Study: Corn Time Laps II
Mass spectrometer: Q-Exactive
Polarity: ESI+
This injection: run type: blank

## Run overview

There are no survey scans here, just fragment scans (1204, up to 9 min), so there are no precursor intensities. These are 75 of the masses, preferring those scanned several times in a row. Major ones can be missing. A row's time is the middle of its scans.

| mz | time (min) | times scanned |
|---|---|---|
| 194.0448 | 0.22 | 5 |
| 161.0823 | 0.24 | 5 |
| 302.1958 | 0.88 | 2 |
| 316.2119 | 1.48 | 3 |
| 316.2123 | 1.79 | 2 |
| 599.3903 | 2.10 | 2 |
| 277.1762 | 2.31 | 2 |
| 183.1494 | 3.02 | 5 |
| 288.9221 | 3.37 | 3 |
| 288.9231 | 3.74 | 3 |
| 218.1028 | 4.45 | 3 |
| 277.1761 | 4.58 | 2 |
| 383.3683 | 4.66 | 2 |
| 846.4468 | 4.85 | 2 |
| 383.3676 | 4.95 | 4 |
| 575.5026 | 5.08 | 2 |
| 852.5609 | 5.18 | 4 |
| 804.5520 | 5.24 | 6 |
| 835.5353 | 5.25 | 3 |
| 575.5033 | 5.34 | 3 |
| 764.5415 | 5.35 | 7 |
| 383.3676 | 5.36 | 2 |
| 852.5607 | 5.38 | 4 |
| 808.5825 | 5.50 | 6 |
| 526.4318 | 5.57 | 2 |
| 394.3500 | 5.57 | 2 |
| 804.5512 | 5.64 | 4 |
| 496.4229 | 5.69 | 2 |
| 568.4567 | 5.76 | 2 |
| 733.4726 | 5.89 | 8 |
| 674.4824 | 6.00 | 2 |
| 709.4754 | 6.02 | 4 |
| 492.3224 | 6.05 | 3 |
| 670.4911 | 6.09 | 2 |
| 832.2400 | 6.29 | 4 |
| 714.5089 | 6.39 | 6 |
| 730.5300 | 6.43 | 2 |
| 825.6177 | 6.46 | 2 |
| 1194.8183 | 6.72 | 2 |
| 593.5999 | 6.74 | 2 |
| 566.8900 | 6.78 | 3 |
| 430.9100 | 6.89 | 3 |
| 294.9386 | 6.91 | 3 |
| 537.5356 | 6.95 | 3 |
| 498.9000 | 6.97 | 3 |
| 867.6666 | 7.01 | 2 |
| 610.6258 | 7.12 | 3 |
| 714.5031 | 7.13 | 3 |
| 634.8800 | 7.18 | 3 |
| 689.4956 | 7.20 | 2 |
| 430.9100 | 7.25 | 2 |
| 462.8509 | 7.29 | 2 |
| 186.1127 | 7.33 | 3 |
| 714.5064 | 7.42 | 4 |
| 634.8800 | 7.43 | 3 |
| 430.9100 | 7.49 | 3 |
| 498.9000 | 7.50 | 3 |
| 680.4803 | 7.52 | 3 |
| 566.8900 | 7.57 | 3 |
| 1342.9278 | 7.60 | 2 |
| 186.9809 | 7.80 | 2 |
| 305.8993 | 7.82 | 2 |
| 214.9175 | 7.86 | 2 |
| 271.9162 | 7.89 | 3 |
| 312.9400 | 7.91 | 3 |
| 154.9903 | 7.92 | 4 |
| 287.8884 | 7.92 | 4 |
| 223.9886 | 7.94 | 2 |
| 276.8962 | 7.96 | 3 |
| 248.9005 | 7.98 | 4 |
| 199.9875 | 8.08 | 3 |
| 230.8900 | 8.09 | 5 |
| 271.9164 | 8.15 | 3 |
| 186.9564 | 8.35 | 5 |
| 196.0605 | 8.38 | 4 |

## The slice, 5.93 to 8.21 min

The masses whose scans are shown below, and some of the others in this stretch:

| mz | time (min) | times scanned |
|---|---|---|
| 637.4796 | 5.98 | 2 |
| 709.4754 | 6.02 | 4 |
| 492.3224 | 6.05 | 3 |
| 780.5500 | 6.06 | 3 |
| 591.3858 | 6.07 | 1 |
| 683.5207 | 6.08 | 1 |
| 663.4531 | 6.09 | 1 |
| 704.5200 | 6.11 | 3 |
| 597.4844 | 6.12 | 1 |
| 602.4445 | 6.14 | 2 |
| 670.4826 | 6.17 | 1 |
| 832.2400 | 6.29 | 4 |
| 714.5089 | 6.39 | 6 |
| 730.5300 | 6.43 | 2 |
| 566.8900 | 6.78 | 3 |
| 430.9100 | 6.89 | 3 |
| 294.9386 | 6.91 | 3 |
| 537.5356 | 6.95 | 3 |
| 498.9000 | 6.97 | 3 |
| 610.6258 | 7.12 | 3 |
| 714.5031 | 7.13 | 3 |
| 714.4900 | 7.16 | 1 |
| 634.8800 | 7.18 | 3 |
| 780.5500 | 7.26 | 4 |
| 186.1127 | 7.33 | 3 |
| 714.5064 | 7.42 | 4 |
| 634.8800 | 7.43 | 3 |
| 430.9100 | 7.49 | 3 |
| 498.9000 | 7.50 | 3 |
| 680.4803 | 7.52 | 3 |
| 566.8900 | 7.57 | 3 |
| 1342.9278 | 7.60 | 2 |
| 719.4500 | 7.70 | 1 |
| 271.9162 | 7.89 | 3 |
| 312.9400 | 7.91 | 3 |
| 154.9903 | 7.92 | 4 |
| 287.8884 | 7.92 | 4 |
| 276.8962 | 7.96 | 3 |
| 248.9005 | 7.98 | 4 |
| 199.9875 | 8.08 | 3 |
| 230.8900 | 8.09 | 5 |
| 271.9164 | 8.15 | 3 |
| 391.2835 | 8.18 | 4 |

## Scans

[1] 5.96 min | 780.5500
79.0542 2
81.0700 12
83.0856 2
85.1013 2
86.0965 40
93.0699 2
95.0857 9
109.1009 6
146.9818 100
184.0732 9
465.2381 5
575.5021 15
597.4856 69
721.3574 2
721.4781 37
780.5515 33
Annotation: Fragment formulas: 721.4781 C39H71NaO8P+, 146.9818 C2H5NaO4P+, 86.0965 C5H12N+, 81.0700 C6H9+. C42H80NNaO8P+; most likely C42H80NO8P as [M+Na]+. No structure assigned.

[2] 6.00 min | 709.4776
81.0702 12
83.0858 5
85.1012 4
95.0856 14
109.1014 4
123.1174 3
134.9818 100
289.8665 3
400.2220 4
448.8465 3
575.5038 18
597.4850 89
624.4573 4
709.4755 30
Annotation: Fragment formulas: 134.9818 CH5NaO4P+, 95.0856 C7H11+. C38H71NaO8P+; most likely C38H71O8P as [M+Na]+. No structure assigned. Class: Glycerophospholipids.

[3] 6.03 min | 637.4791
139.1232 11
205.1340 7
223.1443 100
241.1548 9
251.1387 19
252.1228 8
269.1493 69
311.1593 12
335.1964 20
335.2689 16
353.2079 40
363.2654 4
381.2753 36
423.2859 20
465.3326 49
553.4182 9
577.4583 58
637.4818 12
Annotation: Neutral losses: C2H4O2 to 577.4583. C36H65N2O7+; most likely C36H64N2O7 as [M+H]+. No structure assigned. Another ion of the same compound would help confirm this.

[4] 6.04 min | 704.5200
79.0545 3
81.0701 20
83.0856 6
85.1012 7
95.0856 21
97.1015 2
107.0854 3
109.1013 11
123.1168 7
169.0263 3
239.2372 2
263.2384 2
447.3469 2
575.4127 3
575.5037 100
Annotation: Assigned ions: 575.5037 C37H67O4+, 95.0856 C7H11+. Composition C38H75NO8P+; not identified further. Class: Glycerophospholipids.

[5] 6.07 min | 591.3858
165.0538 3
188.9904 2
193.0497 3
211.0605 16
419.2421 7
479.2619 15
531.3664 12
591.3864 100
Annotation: Neutral losses: C2H4O2 to 531.3664. Fragments: 479.2619 C24H40NaO8+, 419.2421 C22H36NaO6+, 211.0605 C10H11O5+, 193.0497 C10H9O4+. C32H56NaO8+; most likely C32H56O8 as [M+Na]+. No structure assigned. Class: Carboxylic acids and derivatives.

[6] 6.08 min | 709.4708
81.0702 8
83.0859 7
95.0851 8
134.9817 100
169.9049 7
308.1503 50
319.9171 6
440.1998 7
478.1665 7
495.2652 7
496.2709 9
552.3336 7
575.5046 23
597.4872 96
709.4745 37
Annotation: Best ion formula, uncertain: C38H69NaO8P+. What was isolated is the M+2 isotope of that ion.

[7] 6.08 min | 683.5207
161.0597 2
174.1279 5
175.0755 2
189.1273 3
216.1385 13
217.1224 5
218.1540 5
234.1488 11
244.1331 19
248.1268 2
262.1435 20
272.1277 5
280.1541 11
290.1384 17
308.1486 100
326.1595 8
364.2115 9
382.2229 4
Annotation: Assigned product ions: 308.1486 C16H22NO5+, 262.1435 C15H20NO3+, 244.1331 C15H18NO2+. Best ion formula, uncertain: C38H71N2O8+.

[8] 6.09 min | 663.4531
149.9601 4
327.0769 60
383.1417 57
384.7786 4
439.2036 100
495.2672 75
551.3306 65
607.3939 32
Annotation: Fragments: 551.3306 C34H48O4P+, 495.2672 C30H40O4P+, 439.2036 C26H32O4P+. [M+H]+ of C42H63O4P; probably Tris(2,4-di-tert-butylphenyl)phosphate, CC(C)(C)c1ccc(OP(=O)(Oc2ccc(C(C)(C)C)cc2C(C)(C)C)Oc2ccc(C(C)(C)C)cc2C(C)(C)C)c(C(C)(C)C)c1 or a near isomer. Class: Organic phosphoric acids and derivatives.
Structure candidates for C42H63O4P [M+H]+, most likely first: Tris(2,4-di-tert-butylphenyl)phosphate, CC(C)(C)c1ccc(OP(=O)(Oc2ccc(C(C)(C)C)cc2C(C)(C)C)Oc2ccc(C(C)(C)C)cc2C(C)(C)C)c(C(C)(C)C)c1, p=40%; tris(3,5-ditert-butylphenyl) phosphate, CC(C)(C)c1cc(OP(=O)(Oc2cc(C(C)(C)C)cc(C(C)(C)C)c2)Oc2cc(C(C)(C)C)cc(C(C)(C)C)c2)cc(C(C)(C)C)c1, p=5%; tris[2-(2,4,4-trimethylpentan-2-yl)phenyl] phosphate, CC(C)(C)CC(C)(C)c1ccccc1OP(=O)(Oc1ccccc1C(C)(C)CC(C)(C)C)Oc1ccccc1C(C)(C)CC(C)(C)C, p=5%; other, p=50%

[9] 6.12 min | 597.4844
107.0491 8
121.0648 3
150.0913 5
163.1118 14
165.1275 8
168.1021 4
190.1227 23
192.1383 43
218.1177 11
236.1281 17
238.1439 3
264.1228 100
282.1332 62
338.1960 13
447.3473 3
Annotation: Best ion formula, uncertain: C34H65N2O6+. Another ion of the same compound would help confirm this.

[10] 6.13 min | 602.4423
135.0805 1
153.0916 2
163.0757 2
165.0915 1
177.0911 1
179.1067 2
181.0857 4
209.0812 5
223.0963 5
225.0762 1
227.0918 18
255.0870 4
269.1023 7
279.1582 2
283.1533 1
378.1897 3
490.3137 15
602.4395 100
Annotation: Best ion formula, uncertain: C34H61NNaO6+. This scan alone may not settle the call.

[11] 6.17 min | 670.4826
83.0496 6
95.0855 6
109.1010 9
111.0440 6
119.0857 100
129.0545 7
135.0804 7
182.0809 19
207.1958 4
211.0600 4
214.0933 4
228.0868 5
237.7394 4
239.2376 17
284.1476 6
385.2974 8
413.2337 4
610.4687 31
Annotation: Formula candidates: C37H69NO7P+ 0.66. Top candidate: [M+H]+ of C37H68NO7P. Assuming C37H69NO7P+: assigned ions: 239.2376 C16H31O+, 182.0809 C9H12NO3+, 119.0857 C9H11+. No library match.

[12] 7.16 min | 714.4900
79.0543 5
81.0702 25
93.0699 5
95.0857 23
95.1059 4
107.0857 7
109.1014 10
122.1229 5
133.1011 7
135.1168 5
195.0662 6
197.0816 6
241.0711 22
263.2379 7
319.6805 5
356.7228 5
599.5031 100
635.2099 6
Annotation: Fragments with one fitting formula: 133.1011 C10H13+, 109.1014 C8H13+, 107.0857 C8H11+, 95.0857 C7H11+, 81.0702 C6H9+. No confident formula. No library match.

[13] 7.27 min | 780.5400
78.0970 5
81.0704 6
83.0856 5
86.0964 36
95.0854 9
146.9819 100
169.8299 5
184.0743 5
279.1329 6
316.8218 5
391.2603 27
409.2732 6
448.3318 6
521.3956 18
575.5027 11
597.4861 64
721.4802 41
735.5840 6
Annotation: Fragments with one fitting formula: 95.0854 C7H11+, 86.0964 C5H12N+, 83.0856 C6H11+, 81.0704 C6H9+. No confident formula. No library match.

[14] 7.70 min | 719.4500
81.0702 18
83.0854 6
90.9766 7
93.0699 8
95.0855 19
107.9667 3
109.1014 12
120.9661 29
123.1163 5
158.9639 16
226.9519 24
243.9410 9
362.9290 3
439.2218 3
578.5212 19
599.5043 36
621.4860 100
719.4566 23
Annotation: Fragments with one fitting formula: 109.1014 C8H13+, 95.0855 C7H11+, 93.0699 C7H9+, 83.0854 C6H11+, 81.0702 C6H9+. No confident formula. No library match.

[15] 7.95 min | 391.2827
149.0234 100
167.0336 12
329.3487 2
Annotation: Best ion formula, uncertain: C22H40NaO4+.

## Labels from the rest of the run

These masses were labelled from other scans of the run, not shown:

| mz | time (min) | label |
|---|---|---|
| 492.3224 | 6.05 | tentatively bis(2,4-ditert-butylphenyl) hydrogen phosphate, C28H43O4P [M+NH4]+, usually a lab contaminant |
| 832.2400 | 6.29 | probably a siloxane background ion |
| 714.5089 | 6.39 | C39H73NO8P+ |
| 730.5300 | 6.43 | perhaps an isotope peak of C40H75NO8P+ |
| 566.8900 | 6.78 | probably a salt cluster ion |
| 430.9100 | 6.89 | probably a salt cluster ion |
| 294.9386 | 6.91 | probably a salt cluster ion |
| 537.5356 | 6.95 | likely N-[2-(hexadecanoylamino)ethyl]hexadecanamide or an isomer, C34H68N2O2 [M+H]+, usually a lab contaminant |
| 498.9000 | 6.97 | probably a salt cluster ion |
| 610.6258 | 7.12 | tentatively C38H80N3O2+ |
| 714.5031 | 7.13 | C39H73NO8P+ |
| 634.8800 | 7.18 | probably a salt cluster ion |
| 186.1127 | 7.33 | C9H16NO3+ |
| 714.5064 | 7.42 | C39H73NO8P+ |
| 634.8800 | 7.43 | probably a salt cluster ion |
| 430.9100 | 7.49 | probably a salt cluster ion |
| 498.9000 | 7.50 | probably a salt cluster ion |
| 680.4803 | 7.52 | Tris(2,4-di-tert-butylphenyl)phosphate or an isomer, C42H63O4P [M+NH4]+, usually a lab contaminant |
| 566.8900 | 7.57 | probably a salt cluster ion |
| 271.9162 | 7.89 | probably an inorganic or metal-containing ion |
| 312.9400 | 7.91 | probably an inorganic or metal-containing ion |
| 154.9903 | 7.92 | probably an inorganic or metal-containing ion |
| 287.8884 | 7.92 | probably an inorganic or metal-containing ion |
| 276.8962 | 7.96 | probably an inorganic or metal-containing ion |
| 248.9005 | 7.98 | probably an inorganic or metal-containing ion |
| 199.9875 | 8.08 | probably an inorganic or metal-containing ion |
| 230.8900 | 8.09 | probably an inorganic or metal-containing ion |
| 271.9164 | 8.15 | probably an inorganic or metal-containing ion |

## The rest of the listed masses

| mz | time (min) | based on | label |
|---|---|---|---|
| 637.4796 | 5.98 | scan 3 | probably C36H64N2O7 [M+H]+ |
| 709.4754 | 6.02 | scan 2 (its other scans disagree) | probably C38H71O8P [M+Na]+ |
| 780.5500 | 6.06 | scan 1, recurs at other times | probably C42H80NO8P [M+Na]+ (perhaps background, or a peak's tail) |
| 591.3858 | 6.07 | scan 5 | probably C32H56O8 [M+Na]+ |
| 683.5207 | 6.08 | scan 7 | tentatively C38H71N2O8+ |
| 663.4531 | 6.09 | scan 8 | likely Tris(2,4-di-tert-butylphenyl)phosphate or an isomer, C42H63O4P [M+H]+, usually a lab contaminant |
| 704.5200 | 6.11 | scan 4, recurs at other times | C38H75NO8P+ (perhaps background, or a peak's tail) |
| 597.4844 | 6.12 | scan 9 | tentatively C34H65N2O6+ |
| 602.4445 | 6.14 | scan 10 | tentatively C34H61NNaO6+ |
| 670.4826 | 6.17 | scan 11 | unassigned |
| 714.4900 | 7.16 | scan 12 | unassigned |
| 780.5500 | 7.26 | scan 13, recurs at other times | unassigned (perhaps background, or a peak's tail) |
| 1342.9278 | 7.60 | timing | probably [2M+NH4]+ of the molecule that gives 680.4803 (Tris(2,4-di-tert-butylphenyl)phosphate or an isomer), usually a lab contaminant |
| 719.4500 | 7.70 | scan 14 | unassigned |
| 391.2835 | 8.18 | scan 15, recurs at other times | tentatively C22H40NaO4+ (perhaps background, or a peak's tail) |

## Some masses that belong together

- At 7.52 min, 2 masses probably come from one molecule, Tris(2,4-di-tert-butylphenyl)phosphate or an isomer (C42H63O4P), usually a lab contaminant: 680.4803 [M+NH4]+ and 1342.9278 [2M+NH4]+.